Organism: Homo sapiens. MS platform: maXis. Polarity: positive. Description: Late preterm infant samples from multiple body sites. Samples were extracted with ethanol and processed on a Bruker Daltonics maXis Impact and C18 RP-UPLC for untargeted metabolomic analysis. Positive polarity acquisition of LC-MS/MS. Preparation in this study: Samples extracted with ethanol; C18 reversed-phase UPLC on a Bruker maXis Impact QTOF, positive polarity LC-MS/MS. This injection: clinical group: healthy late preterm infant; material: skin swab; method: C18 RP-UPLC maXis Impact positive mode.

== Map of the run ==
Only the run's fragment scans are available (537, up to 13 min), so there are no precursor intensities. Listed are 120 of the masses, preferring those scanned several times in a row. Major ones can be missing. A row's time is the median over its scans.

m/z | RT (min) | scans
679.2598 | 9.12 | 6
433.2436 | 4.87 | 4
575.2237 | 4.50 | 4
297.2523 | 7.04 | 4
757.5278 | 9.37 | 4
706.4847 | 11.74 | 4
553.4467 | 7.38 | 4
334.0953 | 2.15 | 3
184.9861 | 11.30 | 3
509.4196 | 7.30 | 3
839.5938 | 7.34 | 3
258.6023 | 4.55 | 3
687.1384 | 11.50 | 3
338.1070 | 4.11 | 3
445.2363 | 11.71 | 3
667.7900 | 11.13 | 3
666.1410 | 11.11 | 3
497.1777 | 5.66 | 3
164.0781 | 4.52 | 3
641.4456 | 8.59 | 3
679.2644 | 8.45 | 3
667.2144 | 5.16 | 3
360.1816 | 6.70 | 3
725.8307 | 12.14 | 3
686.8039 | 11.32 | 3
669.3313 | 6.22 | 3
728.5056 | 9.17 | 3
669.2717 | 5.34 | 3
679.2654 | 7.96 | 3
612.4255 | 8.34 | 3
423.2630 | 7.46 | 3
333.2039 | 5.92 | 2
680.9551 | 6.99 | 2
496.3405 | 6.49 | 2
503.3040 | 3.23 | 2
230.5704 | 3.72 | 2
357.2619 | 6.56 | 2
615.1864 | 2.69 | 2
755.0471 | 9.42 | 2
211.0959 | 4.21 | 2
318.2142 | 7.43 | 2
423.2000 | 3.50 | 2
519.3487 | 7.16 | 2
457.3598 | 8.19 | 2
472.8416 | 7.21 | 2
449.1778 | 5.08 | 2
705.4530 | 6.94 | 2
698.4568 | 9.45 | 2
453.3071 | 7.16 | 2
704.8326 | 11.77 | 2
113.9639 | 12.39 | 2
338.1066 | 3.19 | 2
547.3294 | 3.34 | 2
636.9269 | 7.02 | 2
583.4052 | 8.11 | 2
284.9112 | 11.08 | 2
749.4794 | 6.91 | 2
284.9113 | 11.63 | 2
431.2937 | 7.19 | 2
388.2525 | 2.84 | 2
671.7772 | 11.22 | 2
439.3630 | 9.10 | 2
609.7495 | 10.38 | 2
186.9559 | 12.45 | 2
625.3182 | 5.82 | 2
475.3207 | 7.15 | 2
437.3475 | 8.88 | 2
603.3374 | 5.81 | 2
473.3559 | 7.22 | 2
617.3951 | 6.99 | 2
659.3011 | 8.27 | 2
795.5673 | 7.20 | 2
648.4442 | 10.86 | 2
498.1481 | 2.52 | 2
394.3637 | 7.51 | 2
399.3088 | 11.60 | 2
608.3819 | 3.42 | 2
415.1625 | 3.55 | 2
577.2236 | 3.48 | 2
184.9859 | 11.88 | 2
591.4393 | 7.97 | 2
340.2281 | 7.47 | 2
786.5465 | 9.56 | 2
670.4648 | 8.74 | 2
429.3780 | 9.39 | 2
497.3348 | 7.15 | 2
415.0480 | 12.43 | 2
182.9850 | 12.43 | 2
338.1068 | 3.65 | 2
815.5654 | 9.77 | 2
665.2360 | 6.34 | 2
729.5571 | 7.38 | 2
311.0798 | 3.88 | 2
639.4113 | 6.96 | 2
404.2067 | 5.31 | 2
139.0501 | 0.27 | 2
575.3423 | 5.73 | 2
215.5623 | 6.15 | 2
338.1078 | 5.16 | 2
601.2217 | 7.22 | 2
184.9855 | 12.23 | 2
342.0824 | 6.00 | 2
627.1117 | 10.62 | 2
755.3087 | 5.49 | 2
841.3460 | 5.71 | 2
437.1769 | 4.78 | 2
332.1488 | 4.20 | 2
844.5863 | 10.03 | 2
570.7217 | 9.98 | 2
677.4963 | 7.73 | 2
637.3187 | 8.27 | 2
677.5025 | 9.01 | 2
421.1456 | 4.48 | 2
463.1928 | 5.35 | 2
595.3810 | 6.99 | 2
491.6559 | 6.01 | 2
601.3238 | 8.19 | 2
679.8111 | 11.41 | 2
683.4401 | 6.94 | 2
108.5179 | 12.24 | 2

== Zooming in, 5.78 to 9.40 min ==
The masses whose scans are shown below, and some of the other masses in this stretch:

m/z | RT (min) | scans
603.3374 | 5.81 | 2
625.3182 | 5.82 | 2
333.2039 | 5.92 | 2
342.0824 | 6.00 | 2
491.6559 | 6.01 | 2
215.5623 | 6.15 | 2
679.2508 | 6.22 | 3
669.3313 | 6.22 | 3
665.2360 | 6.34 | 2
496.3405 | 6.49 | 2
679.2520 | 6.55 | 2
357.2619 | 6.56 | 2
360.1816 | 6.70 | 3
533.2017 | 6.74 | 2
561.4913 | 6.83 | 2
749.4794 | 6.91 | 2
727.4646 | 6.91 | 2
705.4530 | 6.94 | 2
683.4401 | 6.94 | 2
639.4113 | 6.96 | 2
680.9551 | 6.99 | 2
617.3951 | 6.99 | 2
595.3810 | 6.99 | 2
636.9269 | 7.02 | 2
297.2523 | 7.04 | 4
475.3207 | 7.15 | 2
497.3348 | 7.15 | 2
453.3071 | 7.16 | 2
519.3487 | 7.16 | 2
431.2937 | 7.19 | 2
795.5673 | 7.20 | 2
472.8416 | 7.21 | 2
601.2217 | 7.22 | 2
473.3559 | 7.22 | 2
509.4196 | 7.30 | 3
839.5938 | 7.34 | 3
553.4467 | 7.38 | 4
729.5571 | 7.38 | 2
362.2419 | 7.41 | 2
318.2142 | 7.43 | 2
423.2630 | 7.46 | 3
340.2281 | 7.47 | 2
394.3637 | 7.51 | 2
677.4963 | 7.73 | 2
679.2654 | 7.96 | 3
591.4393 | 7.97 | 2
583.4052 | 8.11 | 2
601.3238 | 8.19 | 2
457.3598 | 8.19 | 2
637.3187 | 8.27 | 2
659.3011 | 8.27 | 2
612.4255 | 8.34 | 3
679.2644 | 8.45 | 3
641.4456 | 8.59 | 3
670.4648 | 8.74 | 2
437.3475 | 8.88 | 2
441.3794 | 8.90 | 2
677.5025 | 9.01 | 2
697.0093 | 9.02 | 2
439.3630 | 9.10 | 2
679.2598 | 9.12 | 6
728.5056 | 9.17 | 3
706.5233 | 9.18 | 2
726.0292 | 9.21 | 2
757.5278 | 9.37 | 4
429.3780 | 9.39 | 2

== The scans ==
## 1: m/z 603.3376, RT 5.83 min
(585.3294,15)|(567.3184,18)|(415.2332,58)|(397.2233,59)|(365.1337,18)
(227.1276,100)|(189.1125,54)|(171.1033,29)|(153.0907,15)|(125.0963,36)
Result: Tentative composition C30H51O12+.
Peak assignments:
125.0963 C8H13O+
153.0907 C9H13O2+
171.1033 C9H15O3+
189.1125 C9H17O4+
227.1276 C12H19O4+
397.2233 C21H33O7+
415.2332 C21H35O8+
567.3184 C30H47O10+ loss of 2 H2O
585.3294 C30H49O11+ loss of H2O

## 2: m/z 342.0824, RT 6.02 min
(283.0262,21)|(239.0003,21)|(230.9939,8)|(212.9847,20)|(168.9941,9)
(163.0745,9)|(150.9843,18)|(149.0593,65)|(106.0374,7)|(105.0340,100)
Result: Probably not a sample metabolite as such: calcium adduct ion, CaC17H19N2OCl+.

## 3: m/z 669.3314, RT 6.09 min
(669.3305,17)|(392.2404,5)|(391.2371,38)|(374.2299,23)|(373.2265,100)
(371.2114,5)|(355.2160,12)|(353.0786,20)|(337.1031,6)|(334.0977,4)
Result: Formula candidates: C37H49O11+ 0.13. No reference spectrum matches.

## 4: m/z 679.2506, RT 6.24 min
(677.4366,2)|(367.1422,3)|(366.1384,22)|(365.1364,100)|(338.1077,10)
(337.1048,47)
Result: Ion C38H40NaO10+, likely [2M+Na]+ of C19H20O5; structure open. Another ion of the same compound would help confirm this.

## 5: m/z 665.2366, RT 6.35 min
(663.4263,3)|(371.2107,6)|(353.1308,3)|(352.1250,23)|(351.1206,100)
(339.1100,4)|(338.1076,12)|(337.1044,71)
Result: Formula candidates: C39H37O10+ 0.16. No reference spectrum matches.

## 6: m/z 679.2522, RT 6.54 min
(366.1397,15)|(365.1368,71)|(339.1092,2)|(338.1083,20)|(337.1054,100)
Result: Ion C38H40NaO10+, likely [2M+Na]+ of C19H20O5; structure open. Another ion of the same compound would help confirm this.

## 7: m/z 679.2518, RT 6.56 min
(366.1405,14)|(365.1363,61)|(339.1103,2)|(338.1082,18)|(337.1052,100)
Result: Tentative composition C38H40NaO10+. Another ion of the same compound would help confirm this.

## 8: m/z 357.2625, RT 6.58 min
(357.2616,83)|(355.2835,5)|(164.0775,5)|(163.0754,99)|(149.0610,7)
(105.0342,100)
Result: Formula candidates: C20H37O5+ 0.53. If right, neutral C20H36O5, [M+H]+. Assuming C20H37O5+: peaks explained: 163.0754 C10H11O2+, 149.0610 C9H9O2+, 105.0342 C7H5O+. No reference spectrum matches.

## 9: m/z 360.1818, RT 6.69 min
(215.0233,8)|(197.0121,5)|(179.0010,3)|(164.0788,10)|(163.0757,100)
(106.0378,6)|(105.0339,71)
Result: [M+NH4]+ of C20H22O5; best candidate, uncertain: Di(propylene glycol) dibenzoate, CC(COCC(C)OC(=O)c1ccccc1)OC(=O)c1ccccc1. Likely class: Benzene and substituted derivatives.
Possible structures for C20H22O5 [M+NH4]+ (probability):
Di(propylene glycol) dibenzoate, CC(COCC(C)OC(=O)c1ccccc1)OC(=O)c1ccccc1 0.63
2-(2-benzoyloxypropoxy)propyl benzoate, CC(COC(=O)c1ccccc1)OCC(C)OC(=O)c1ccccc1 0.14
2-(1-benzoyloxypropan-2-yloxy)propyl benzoate, CC(COC(=O)c1ccccc1)OC(C)COC(=O)c1ccccc1 0.06
3-(3-benzoyloxypropoxy)propyl benzoate, O=C(OCCCOCCCOC(=O)c1ccccc1)c1ccccc1 0.04
not listed 0.13
Peak assignments:
105.0339 C7H5O+
163.0757 C10H11O2+

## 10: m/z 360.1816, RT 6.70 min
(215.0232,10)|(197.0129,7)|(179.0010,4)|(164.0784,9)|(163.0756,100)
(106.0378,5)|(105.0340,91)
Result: [M+NH4]+ of C20H22O5; best candidate, uncertain: Di(propylene glycol) dibenzoate, CC(COCC(C)OC(=O)c1ccccc1)OC(=O)c1ccccc1. Likely class: Benzene and substituted derivatives.
Possible structures for C20H22O5 [M+NH4]+ (probability):
Di(propylene glycol) dibenzoate, CC(COCC(C)OC(=O)c1ccccc1)OC(=O)c1ccccc1 0.62
2-(2-benzoyloxypropoxy)propyl benzoate, CC(COC(=O)c1ccccc1)OCC(C)OC(=O)c1ccccc1 0.14
2-(1-benzoyloxypropan-2-yloxy)propyl benzoate, CC(COC(=O)c1ccccc1)OC(C)COC(=O)c1ccccc1 0.06
3-(3-benzoyloxypropoxy)propyl benzoate, O=C(OCCCOCCCOC(=O)c1ccccc1)c1ccccc1 0.04
not listed 0.14
Peak assignments:
105.0340 C7H5O+
163.0756 C10H11O2+

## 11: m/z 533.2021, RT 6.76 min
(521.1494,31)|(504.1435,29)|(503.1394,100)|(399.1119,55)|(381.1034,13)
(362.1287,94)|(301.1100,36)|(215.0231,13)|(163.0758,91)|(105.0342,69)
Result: Tentative composition C26H26FN8O4+. The call may need more than this one scan.
Possible structures for C26H25FN8O4 [M+H]+ (probability):
C#CCN(Cc1cc2c(=O)[nH]c(C)nc2cc1C)c1ccc(C(=O)NC(CCc2nn[nH]n2)C(=O)O)c(F)c1 0.50
not listed 0.50

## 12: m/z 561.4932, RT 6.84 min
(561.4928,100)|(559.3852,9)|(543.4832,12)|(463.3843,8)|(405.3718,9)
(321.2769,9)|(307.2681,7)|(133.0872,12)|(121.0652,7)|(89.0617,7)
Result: Composition C36H65O4+; not identified further. This scan alone may not settle the call.
Peak assignments:
121.0652 C8H9O+
321.2769 C21H37O2+
405.3718 C27H49O2+
463.3843 C29H51O4+ loss of C7H14
543.4832 C36H63O3+ loss of H2O
561.4928 precursor

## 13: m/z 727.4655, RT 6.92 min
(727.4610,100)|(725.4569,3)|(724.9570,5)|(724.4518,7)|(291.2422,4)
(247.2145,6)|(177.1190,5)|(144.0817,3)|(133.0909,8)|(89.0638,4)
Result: Tentative composition C37H68NaO12+. Another ion of the same compound would help confirm this.

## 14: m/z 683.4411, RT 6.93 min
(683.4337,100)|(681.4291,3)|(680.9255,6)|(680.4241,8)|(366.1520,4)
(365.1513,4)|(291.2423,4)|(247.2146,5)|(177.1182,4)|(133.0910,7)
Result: Tentative composition C35H64NaO11+. This scan alone may not settle the call.

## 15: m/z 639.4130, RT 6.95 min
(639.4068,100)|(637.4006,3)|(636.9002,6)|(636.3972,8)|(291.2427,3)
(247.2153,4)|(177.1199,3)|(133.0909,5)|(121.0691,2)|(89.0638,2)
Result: Tentative composition C33H60NaO10+. This scan alone may not settle the call.

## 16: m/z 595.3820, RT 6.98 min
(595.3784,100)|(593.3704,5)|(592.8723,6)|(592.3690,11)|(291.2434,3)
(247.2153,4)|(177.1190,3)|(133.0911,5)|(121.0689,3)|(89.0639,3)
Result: Tentative composition C31H56NaO9+. This scan alone may not settle the call.

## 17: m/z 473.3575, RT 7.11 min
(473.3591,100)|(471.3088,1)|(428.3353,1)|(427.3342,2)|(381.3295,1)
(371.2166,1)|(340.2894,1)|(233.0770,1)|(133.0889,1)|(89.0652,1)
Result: Tentative composition C30H49O4+. This scan alone may not settle the call.

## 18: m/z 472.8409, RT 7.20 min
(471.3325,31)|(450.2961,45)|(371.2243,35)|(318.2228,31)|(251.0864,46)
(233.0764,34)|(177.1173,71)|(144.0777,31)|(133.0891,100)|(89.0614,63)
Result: By mass alone: 89.0614 C4H9O2+. No formula scored well. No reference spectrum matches.

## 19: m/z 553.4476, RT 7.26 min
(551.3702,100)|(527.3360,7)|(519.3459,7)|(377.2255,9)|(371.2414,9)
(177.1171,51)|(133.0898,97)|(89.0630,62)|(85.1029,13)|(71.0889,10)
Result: Tentative composition C28H61N2O8+. Another ion of the same compound would help confirm this.

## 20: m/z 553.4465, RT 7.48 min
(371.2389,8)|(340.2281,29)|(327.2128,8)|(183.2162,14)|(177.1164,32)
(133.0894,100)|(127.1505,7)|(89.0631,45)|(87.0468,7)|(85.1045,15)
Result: Tentative composition C28H61N2O8+. Another ion of the same compound would help confirm this.
Peak assignments:
327.2128 C13H31N2O7+
371.2389 C15H35N2O8+

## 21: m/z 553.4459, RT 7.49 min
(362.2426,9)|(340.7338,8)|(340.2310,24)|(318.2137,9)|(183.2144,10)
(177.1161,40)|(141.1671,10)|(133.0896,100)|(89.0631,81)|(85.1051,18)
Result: Tentative composition C28H61N2O8+. Another ion of the same compound would help confirm this.
Peak assignments:
340.2310 C15H34NO7+

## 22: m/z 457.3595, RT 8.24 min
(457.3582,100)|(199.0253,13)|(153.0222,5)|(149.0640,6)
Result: Tentative composition C30H47O3+. What was isolated is the M+2 isotope of that ion.

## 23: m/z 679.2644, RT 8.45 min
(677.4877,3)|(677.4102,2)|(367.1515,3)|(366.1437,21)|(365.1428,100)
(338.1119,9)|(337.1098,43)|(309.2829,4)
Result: Formula candidates: C33H43O15+ 0.22. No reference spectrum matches.

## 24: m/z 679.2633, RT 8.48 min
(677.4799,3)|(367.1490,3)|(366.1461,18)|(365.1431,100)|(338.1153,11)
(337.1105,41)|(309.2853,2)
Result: Formula candidates: C33H43O15+ 0.24. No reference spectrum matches.

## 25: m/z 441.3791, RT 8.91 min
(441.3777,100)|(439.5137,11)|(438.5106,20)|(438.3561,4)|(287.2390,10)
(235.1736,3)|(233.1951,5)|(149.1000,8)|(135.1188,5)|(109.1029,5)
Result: By mass alone: 135.1188 C10H15+, 109.1029 C8H13+. No formula scored well. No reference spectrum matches.

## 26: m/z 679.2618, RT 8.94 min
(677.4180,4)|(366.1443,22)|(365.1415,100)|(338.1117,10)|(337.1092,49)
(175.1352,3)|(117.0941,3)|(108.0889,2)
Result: Formula candidates: C33H43O15+ 0.42. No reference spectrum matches.

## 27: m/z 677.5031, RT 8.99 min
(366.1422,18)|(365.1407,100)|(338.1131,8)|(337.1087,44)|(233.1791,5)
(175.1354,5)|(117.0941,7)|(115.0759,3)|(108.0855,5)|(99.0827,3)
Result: Tentative composition C37H70N2NaO7+. This scan alone may not settle the call.

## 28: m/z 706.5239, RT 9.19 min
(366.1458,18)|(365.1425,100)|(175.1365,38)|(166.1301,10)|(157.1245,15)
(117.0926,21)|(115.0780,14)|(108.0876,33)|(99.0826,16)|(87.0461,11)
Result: Tentative composition C41H73NO6P+. Another ion of the same compound would help confirm this.

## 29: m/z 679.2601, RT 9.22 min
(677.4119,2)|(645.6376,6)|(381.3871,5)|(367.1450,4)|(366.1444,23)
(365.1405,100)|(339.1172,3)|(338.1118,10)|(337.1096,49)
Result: Formula candidates: C33H43O15+ 0.45. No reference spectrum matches.

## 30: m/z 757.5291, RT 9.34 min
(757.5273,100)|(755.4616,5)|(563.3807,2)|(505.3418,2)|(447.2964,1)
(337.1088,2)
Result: Tentative composition C42H75N2NaO6P+. Another ion of the same compound would help confirm this.

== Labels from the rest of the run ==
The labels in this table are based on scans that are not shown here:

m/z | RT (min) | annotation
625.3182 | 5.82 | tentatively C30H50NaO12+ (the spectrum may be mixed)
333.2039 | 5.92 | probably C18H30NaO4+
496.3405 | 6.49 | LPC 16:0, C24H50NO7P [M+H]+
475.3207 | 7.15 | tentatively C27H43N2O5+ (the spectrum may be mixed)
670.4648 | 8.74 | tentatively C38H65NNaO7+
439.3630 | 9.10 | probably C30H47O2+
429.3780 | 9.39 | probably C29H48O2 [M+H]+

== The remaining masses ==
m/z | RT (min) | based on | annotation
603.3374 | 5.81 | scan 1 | tentatively C30H51O12+
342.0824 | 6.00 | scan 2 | probably a calcium adduct ion
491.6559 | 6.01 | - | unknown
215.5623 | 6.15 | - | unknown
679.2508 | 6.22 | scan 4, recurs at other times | probably C19H20O5 [2M+Na]+ (perhaps background, or a peak's tail)
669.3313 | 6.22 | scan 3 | unknown
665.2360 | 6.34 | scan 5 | unknown
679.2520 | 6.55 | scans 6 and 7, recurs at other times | probably C19H20O5 [2M+Na]+ (perhaps background, or a peak's tail)
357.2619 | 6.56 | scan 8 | unknown
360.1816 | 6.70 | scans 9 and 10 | tentatively Di(propylene glycol) dibenzoate, C20H22O5 [M+NH4]+, usually a lab contaminant
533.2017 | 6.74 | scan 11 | tentatively C26H26FN8O4+
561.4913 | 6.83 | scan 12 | probably C36H65O4+
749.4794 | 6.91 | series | likely a PEG-type polymer or detergent, in a series with steps of C2H4O
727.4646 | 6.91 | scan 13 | tentatively C37H68NaO12+, in a PEG-type series, so probably a contaminant
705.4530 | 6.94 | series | likely a PEG-type polymer or detergent, in a series with steps of C2H4O
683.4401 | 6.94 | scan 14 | tentatively C35H64NaO11+, in a PEG-type series, so probably a contaminant
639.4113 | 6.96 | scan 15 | tentatively C33H60NaO10+, in a PEG-type series, so probably a contaminant
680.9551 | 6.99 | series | likely a PEG-type polymer or detergent, in a series with steps of C2H4O
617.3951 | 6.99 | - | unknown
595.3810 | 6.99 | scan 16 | tentatively C31H56NaO9+, in a PEG-type series, so probably a contaminant
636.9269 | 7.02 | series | likely a PEG-type polymer or detergent, in a series with steps of C2H4O
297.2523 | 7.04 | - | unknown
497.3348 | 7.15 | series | likely a PEG-type polymer or detergent, in a series with steps of C2H4O
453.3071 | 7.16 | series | likely a PEG-type polymer or detergent, in a series with steps of C2H4O
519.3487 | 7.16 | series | likely a PEG-type polymer or detergent, in a series with steps of C2H4O
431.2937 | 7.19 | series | likely a PEG-type polymer or detergent, in a series with steps of C2H4O
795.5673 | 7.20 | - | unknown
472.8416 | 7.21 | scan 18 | unknown
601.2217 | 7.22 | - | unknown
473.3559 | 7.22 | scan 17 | tentatively C30H49O4+
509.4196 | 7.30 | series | likely a PEG-type polymer or detergent, in a series with steps of C2H4O
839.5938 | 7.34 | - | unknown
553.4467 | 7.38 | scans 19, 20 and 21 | tentatively C28H61N2O8+
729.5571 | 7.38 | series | likely a PEG-type polymer or detergent, in a series with steps of C2H4O
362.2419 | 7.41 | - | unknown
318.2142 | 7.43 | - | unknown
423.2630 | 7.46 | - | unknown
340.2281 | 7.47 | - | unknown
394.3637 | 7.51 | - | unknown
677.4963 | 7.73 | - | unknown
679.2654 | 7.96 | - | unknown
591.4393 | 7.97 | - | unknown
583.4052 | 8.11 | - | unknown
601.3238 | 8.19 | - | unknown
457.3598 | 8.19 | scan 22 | perhaps an isotope peak of C30H47O3+
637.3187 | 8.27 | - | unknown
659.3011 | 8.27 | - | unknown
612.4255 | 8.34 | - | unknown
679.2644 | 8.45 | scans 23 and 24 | unknown
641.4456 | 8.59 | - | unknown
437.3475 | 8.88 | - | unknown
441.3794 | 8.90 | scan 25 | unknown
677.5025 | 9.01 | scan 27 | tentatively C37H70N2NaO7+
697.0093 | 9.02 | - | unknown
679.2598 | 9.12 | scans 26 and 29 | unknown
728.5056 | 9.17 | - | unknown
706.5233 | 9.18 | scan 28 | tentatively C41H73NO6P+
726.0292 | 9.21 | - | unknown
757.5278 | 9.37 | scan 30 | tentatively C42H75N2NaO6P+